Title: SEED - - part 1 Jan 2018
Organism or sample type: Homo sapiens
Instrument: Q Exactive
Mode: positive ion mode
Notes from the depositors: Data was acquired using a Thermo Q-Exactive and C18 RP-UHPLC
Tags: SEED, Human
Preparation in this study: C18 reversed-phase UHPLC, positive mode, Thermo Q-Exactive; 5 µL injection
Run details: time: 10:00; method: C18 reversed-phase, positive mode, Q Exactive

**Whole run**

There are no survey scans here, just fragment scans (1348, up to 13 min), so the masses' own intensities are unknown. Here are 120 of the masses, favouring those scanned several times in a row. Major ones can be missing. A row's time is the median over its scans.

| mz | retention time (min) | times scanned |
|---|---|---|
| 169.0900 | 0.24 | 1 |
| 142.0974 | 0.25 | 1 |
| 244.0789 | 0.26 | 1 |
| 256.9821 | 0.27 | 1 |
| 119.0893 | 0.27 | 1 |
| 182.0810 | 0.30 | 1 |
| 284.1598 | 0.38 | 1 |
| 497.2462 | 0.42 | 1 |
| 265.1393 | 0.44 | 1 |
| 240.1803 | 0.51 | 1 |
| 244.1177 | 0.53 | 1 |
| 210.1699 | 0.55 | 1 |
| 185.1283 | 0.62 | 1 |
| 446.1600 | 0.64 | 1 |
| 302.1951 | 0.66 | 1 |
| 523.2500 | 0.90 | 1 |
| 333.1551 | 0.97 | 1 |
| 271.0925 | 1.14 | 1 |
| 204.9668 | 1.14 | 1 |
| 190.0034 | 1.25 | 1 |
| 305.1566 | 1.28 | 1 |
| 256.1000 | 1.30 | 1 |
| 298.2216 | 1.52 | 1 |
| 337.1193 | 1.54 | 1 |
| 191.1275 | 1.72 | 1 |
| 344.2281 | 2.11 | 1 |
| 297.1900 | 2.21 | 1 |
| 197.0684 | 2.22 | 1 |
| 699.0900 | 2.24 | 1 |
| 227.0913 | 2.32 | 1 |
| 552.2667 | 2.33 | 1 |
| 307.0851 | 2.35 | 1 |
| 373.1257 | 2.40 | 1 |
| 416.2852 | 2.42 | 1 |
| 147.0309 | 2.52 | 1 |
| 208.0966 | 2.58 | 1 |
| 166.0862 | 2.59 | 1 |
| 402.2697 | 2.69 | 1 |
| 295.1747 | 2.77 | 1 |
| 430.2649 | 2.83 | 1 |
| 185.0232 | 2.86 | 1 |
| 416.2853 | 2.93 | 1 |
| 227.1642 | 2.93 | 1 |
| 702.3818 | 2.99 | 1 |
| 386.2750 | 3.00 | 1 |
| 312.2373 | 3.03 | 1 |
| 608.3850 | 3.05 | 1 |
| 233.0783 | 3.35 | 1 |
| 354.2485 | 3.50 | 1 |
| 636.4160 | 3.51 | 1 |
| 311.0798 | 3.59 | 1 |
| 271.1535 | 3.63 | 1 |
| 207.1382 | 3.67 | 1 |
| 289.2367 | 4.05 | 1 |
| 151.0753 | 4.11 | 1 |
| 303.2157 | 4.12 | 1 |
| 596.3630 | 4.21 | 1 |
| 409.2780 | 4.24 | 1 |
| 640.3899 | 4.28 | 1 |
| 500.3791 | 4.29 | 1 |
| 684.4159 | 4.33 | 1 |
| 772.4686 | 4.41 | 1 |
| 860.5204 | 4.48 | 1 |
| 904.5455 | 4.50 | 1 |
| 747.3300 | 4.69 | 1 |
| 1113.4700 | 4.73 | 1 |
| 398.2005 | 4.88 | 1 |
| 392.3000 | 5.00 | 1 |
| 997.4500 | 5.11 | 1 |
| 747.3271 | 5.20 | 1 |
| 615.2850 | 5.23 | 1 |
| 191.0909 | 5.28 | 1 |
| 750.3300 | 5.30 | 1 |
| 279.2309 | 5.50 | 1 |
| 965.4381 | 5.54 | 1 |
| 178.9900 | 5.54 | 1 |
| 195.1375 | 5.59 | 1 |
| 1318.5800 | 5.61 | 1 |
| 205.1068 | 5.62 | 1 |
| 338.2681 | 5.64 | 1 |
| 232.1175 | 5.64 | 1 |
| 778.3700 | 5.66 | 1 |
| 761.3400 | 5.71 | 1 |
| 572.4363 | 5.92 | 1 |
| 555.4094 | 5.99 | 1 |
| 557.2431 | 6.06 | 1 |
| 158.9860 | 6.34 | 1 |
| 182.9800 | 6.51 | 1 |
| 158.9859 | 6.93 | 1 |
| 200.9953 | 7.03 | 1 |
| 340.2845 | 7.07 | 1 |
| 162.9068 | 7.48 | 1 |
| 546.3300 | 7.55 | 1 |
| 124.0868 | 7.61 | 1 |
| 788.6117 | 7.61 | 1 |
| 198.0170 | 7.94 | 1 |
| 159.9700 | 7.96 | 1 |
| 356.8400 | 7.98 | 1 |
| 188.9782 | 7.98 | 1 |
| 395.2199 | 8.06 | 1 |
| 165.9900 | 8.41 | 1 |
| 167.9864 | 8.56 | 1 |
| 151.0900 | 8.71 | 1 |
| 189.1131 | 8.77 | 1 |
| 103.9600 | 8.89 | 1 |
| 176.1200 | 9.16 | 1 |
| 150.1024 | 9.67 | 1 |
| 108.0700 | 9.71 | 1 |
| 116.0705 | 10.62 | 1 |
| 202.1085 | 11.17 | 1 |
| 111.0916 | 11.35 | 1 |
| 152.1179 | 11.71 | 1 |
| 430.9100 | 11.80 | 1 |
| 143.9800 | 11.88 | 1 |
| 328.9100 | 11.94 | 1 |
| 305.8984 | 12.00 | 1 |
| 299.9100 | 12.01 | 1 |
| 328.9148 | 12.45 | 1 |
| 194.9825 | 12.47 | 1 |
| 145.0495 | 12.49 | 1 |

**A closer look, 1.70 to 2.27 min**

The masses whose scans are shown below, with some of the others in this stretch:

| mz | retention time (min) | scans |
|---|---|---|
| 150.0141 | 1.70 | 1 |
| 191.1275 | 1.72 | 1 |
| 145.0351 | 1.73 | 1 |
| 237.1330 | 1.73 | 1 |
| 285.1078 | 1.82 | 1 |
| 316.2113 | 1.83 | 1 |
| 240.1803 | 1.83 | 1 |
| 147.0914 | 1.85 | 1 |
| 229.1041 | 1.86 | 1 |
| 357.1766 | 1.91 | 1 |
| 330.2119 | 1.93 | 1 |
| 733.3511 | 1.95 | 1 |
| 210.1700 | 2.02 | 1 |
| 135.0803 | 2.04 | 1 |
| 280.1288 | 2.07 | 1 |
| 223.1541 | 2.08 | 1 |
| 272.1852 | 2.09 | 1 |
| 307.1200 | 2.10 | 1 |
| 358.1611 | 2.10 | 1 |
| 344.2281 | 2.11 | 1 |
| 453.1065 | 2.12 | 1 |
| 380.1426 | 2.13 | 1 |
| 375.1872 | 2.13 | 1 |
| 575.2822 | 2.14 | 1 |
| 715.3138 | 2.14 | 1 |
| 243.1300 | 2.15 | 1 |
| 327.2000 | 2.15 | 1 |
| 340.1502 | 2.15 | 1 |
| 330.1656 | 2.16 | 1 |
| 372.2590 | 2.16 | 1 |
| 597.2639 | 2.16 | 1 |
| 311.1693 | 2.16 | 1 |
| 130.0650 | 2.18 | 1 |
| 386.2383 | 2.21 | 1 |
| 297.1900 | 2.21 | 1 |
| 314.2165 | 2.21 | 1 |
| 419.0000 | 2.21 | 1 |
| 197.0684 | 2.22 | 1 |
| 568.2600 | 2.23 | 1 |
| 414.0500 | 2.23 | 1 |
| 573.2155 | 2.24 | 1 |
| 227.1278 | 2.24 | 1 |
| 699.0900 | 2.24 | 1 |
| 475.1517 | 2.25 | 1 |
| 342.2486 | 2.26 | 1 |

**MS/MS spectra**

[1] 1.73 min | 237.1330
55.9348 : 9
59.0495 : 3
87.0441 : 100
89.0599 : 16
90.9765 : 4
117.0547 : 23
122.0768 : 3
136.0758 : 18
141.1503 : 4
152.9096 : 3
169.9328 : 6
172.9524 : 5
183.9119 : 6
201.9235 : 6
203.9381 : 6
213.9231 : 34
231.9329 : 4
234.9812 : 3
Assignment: Assigned product ions: 117.0547 C5H9O3+, 89.0599 C4H9O2+, 87.0441 C4H7O2+. Likely formula C10H20O6 ([M+H]+, ion C10H21O6+). Estimated probability 0.97.
Ranked candidates for C10H20O6 [M+H]+: 0.20 2-[2-[2-(2-hydroxyethoxy)ethoxy]ethoxy]ethyl acetate, CC(=O)OCCOCCOCCOCCO (in silico); 0.80 something else

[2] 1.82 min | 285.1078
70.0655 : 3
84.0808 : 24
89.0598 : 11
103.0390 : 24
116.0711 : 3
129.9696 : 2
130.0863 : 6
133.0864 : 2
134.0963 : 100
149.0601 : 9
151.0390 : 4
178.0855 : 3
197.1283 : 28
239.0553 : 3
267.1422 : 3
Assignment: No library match. Ranked ion formulas (unconfirmed): C12H17N2O6+ 0.88. Top candidate: [M+H]+ of C12H16N2O6. Small ions: 130.0863 C6H12NO2+, 103.0390 C4H7O3+, 89.0598 C4H9O2+, 84.0808 C5H10N+. Possible markers: 84.0808 (lysine or pipecolate immonium).

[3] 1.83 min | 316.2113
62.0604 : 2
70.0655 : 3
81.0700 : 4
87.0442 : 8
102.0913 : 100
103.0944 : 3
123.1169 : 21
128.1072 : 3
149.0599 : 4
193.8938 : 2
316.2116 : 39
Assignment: Likely formula C16H29NO5 ([M+H]+, ion C16H30NO5+). Estimated probability 0.89.
Ranked candidates for C16H29NO5 [M+H]+: 0.11 COC(=O)CCC(=O)OCCN1C(C)(C)CC(O)CC1(C)C; 0.03 CC1(C)CC(OC(=O)CCCC(=O)O)CC(C)(C)N1CCO (in silico); 0.03 COC(=O)CCC(=O)OC1CC(C)(C)N(CCO)C(C)(C)C1 (in silico); 0.83 something else

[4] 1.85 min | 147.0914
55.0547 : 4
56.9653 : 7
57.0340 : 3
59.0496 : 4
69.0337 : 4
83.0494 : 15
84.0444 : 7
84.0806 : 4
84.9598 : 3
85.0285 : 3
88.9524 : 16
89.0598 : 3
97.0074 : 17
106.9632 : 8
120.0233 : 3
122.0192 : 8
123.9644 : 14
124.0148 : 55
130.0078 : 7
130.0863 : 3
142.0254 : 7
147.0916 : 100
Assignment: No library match. Formula: undetermined. Small ions: 55.0547 C4H7+.

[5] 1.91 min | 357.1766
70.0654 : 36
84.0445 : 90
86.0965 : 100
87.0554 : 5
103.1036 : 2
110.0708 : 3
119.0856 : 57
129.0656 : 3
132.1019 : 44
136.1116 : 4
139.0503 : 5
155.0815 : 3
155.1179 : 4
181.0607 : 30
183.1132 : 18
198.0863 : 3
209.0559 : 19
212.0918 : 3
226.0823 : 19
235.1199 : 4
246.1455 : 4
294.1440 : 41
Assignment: Likely formula C15H24N4O6 ([M+H]+, ion C15H25N4O6+). Estimated probability 0.97.

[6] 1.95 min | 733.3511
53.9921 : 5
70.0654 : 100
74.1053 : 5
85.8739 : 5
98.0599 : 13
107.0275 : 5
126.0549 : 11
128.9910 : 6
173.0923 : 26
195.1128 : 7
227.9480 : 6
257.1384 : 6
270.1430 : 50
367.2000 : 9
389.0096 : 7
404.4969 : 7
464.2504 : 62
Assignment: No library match. Formula: undetermined. Small ions: 126.0549 C6H8NO2+, 98.0599 C5H8NO+, 70.0654 C4H8N+. Possible markers: 70.0654 (proline immonium).

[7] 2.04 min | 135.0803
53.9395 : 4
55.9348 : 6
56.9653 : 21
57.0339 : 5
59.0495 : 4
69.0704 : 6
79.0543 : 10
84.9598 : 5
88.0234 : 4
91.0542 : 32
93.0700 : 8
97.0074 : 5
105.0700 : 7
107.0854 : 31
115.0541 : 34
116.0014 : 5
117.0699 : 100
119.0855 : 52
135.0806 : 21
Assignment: The ion is C9H11O+. Estimated probability 1.00.

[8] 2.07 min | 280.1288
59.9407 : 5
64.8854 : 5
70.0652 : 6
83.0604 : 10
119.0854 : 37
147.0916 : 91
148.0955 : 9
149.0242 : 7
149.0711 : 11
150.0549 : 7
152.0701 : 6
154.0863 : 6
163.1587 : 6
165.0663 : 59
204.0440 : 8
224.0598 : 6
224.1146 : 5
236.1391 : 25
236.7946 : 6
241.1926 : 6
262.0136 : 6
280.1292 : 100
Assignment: Ion formula probably C13H18N3O4+. Another ion of the same compound would help confirm this. Estimated probability 0.53.

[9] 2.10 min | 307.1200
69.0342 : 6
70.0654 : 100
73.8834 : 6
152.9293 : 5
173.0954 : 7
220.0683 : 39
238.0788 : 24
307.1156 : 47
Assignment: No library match. Formula: undetermined. Small ions: 70.0654 C4H8N+, 69.0342 C4H5O+. Possible markers: 70.0654 (proline immonium).

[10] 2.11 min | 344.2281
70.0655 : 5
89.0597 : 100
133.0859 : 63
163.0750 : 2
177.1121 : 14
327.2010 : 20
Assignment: Best structure, with high confidence: heptaethylene glycol, OCCOCCOCCOCCOCCOCCOCCO (C14H30O8, [M+NH4]+). Estimated probability 0.96. Class: Organooxygen compounds.
Ranked candidates for C14H30O8 [M+NH4]+: 0.96 heptaethylene glycol, OCCOCCOCCOCCOCCOCCOCCO; 0.04 something else

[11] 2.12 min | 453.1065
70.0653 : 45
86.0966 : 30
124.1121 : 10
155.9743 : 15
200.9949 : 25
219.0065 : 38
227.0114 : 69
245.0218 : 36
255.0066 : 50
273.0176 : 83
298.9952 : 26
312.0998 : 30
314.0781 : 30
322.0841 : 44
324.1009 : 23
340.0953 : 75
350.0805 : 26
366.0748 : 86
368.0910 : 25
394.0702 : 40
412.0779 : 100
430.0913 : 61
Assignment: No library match. Formula: undetermined. Small ions: 124.1121 C8H14N+, 86.0966 C5H12N+, 70.0653 C4H8N+. Possible markers: 86.0966 (leucine or isoleucine immonium), 70.0653 (proline immonium).

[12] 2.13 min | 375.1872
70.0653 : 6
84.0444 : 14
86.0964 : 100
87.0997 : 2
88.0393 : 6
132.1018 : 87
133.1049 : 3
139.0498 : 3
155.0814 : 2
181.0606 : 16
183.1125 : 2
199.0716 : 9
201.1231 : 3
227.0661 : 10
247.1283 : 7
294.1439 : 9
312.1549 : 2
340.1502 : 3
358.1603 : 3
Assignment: [M+H]+ of C15H26N4O7; a weak lead is Gln-Asp-Ile, CCC(C)C(NC(=O)C(CC(=O)O)NC(=O)C(N)CCC(N)=O)C(=O)O or something close to it. Estimated probability 0.51.

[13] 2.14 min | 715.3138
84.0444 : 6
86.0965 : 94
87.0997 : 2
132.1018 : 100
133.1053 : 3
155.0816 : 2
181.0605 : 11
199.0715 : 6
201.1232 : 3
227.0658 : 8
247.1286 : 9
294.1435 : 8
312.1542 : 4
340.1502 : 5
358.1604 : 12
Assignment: Likely formula C15H23N3O7 ([2M+H]+, ion C30H47N6O14+). Another ion of the same compound would help confirm this. Estimated probability 0.86.

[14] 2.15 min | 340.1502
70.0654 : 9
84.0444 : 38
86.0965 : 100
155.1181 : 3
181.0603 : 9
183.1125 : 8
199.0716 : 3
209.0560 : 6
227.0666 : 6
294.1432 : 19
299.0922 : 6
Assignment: Appears at about the same time as scan 13, and the two masses fit one molecule, C15H23N3O7, as [2M+H]+ there and [M+H-H2O]+ here. The ion is then C15H22N3O6+.

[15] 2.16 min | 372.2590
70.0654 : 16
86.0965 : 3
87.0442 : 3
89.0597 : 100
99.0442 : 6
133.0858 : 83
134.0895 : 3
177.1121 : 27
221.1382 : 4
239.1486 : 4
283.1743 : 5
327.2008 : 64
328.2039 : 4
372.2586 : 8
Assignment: Peaks explained: 327.2008 C14H31O8+, 133.0858 C6H13O3+, 89.0597 C4H9O2+. Likely formula C16H34O8 ([M+NH4]+, ion C16H38NO8+). Estimated probability 0.94. Class: Organooxygen compounds.
Ranked candidates for C16H34O8 [M+NH4]+: 0.20 CCOCCOCCOCCOCCOCCOCCOCCO; 0.80 something else

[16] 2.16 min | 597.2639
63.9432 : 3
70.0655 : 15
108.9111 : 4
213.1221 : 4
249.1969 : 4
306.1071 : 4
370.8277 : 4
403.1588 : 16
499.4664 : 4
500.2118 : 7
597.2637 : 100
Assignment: Likely formula C27H38N6O8 ([M+Na]+, ion C27H38N6NaO8+). A better scan would help confirm this. Estimated probability 0.91.
Ranked candidates for C27H38N6O8 [M+Na]+: 0.14 O=C1CCC(C(=O)NCC(=O)N2CCCC2C(=O)N2CCCC2C(=O)N2CCCC2C(=O)N2CCCC2C(=O)O)N1 (in silico); 0.86 something else

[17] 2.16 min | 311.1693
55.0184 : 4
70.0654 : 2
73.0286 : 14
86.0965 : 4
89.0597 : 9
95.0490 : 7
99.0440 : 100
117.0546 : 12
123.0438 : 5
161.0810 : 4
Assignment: Fragments: 99.0440 C5H7O2+, 73.0286 C3H5O2+. Likely formula C13H26O8 ([M+H]+, ion C13H27O8+). Estimated probability 0.86.
Ranked candidates for C13H26O8 [M+H]+: 0.18 O=C(O)CCOCCOCCOCCOCCOCCO; 0.08 O=C(CCOCCOCCOCCOCCO)OCCO (in silico); 0.03 O=C(CCOCCOCCOCCO)OCCOCCO (in silico); 0.71 something else

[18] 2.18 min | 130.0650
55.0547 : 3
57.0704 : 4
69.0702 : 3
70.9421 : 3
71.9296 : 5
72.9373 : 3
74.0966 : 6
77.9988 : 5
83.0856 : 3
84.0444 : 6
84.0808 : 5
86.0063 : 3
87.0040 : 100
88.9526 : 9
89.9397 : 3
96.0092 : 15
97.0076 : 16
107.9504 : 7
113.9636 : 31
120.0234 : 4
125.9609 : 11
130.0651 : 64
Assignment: Ion formula probably C9H8N+. This spectrum alone may not be enough to confirm it. Much of the strong signal is not assigned to this ion.

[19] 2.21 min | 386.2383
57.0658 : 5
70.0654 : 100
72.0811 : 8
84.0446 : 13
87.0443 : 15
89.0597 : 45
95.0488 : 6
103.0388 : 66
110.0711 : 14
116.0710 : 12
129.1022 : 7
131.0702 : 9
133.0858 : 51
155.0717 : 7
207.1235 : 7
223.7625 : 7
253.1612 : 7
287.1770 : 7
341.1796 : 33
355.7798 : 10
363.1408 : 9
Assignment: The ion is C16H36NO9+. A better scan would help confirm this. Estimated probability 0.95.

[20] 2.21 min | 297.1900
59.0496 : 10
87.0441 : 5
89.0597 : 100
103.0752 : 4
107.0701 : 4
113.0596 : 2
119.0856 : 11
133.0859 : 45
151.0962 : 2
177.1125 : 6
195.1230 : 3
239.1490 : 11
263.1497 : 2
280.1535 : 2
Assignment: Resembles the [M+H]+ spectrum of Tetraethyleneglycol monobutyl ether (CCCCOCCOCCOCCOCCO, m/z 251.1853); the precursor differs by +CH2O2. So [M+H]+ of C13H28O7. The link is tentative.

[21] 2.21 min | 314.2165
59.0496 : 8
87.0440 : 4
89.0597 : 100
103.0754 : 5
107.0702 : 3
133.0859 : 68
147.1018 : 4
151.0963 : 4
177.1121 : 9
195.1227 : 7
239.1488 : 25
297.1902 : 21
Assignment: Appears at about the same time as scan 20, and the two masses fit one molecule, C13H28O7, as [M+H]+ there and [M+NH4]+ here. So this ion is probably C13H32NO7+.

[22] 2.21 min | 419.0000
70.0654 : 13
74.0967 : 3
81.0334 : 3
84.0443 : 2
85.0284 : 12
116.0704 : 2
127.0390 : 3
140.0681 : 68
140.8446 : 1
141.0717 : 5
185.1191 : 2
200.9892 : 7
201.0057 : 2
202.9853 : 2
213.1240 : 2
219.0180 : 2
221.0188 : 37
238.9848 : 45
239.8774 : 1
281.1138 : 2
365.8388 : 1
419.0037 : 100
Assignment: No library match. Formula: undetermined. Small ions: 85.0284 C4H5O2+, 70.0654 C4H8N+. Possible markers: 70.0654 (proline immonium).

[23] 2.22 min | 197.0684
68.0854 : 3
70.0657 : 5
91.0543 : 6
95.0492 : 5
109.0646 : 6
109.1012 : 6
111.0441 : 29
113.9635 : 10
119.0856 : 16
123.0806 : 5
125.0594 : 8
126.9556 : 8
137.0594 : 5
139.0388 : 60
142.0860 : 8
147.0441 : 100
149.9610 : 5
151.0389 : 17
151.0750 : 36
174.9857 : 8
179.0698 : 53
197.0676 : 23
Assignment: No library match. Formula: undetermined. Small ions: 95.0492 C6H7O+, 91.0543 C7H7+.

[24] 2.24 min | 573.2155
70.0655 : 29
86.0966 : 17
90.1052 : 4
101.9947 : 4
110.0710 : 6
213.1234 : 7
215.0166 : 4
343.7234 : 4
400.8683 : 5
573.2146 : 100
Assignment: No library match. Formula: undetermined. Small ions: 110.0710 C5H8N3+, 86.0966 C5H12N+, 70.0655 C4H8N+. Possible markers: 110.0710 (histidine immonium), 86.0966 (leucine or isoleucine immonium), 70.0655 (proline immonium).

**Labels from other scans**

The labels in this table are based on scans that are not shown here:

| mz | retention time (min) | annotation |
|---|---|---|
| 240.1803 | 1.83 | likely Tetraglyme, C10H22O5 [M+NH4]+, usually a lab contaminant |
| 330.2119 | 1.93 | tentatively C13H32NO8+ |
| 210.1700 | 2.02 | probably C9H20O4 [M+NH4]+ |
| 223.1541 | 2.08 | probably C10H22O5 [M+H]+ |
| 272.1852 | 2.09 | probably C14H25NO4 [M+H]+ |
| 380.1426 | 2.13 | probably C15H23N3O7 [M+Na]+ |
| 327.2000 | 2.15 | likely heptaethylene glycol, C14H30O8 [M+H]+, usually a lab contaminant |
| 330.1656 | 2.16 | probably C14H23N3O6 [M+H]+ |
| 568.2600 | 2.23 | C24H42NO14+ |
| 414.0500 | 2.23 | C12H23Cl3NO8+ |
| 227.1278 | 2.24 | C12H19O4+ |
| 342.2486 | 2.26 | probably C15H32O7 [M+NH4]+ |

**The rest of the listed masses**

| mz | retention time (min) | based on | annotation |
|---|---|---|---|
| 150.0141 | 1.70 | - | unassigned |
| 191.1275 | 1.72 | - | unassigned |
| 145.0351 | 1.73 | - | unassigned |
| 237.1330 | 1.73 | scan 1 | probably C10H20O6 [M+H]+ |
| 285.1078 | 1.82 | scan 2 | unassigned |
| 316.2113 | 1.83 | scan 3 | probably C16H29NO5 [M+H]+ |
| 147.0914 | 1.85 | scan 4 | unassigned |
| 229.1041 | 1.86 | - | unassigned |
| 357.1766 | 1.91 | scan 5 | probably C15H24N4O6 [M+H]+ |
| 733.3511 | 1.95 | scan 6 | unassigned |
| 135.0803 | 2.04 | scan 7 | C9H11O+ |
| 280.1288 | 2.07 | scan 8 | tentatively C13H18N3O4+ |
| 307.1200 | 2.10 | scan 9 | unassigned |
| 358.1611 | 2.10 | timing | probably [M+H-NH3]+ of the molecule that gives 375.1872 (tentatively Gln-Asp-Ile or an isomer) |
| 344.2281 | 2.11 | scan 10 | heptaethylene glycol, C14H30O8 [M+NH4]+, usually a lab contaminant |
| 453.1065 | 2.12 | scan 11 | unassigned |
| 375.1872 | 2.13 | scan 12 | tentatively Gln-Asp-Ile or an isomer, C15H26N4O7 [M+H]+ |
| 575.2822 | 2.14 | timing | probably [M+H]+ of the molecule that gives 597.2639 (C27H38N6O8) |
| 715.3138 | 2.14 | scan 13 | probably C15H23N3O7 [2M+H]+ |
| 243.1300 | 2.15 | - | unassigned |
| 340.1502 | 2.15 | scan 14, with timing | probably [M+H-H2O]+ of the molecule that gives 715.3138 (C15H23N3O7) |
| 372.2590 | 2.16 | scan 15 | probably C16H34O8 [M+NH4]+, in a PEG-type series, so probably a contaminant |
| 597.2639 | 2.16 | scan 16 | probably C27H38N6O8 [M+Na]+ |
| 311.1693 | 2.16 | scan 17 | probably C13H26O8 [M+H]+ |
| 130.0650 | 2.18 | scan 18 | tentatively C9H8N+ (the spectrum may be mixed) |
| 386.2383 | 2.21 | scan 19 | probably C16H36NO9+ |
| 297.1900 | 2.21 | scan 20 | probably C13H28O7 [M+H]+ |
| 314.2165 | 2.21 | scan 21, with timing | probably [M+NH4]+ of the molecule that gives 297.1900 (C13H28O7) |
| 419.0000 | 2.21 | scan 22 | unassigned |
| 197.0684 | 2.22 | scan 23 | unassigned |
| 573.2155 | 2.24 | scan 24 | unassigned |
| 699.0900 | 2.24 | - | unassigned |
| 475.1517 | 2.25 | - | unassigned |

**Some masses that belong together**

- At 2.13 min, 2 masses probably come from one molecule, tentatively Gln-Asp-Ile or an isomer (C15H26N4O7): 375.1872 [M+H]+ and 358.1611 [M+H-NH3]+.
- At 2.14 min, 2 masses probably come from one molecule, C15H23N3O7: 715.3138 [2M+H]+ and 340.1502 [M+H-H2O]+.
- At 2.16 min, 2 masses probably come from one molecule, C27H38N6O8: 597.2639 [M+Na]+ and 575.2822 [M+H]+.
- At 2.21 min, 2 masses probably come from one molecule, C13H28O7: 297.1900 [M+H]+ and 314.2165 [M+NH4]+.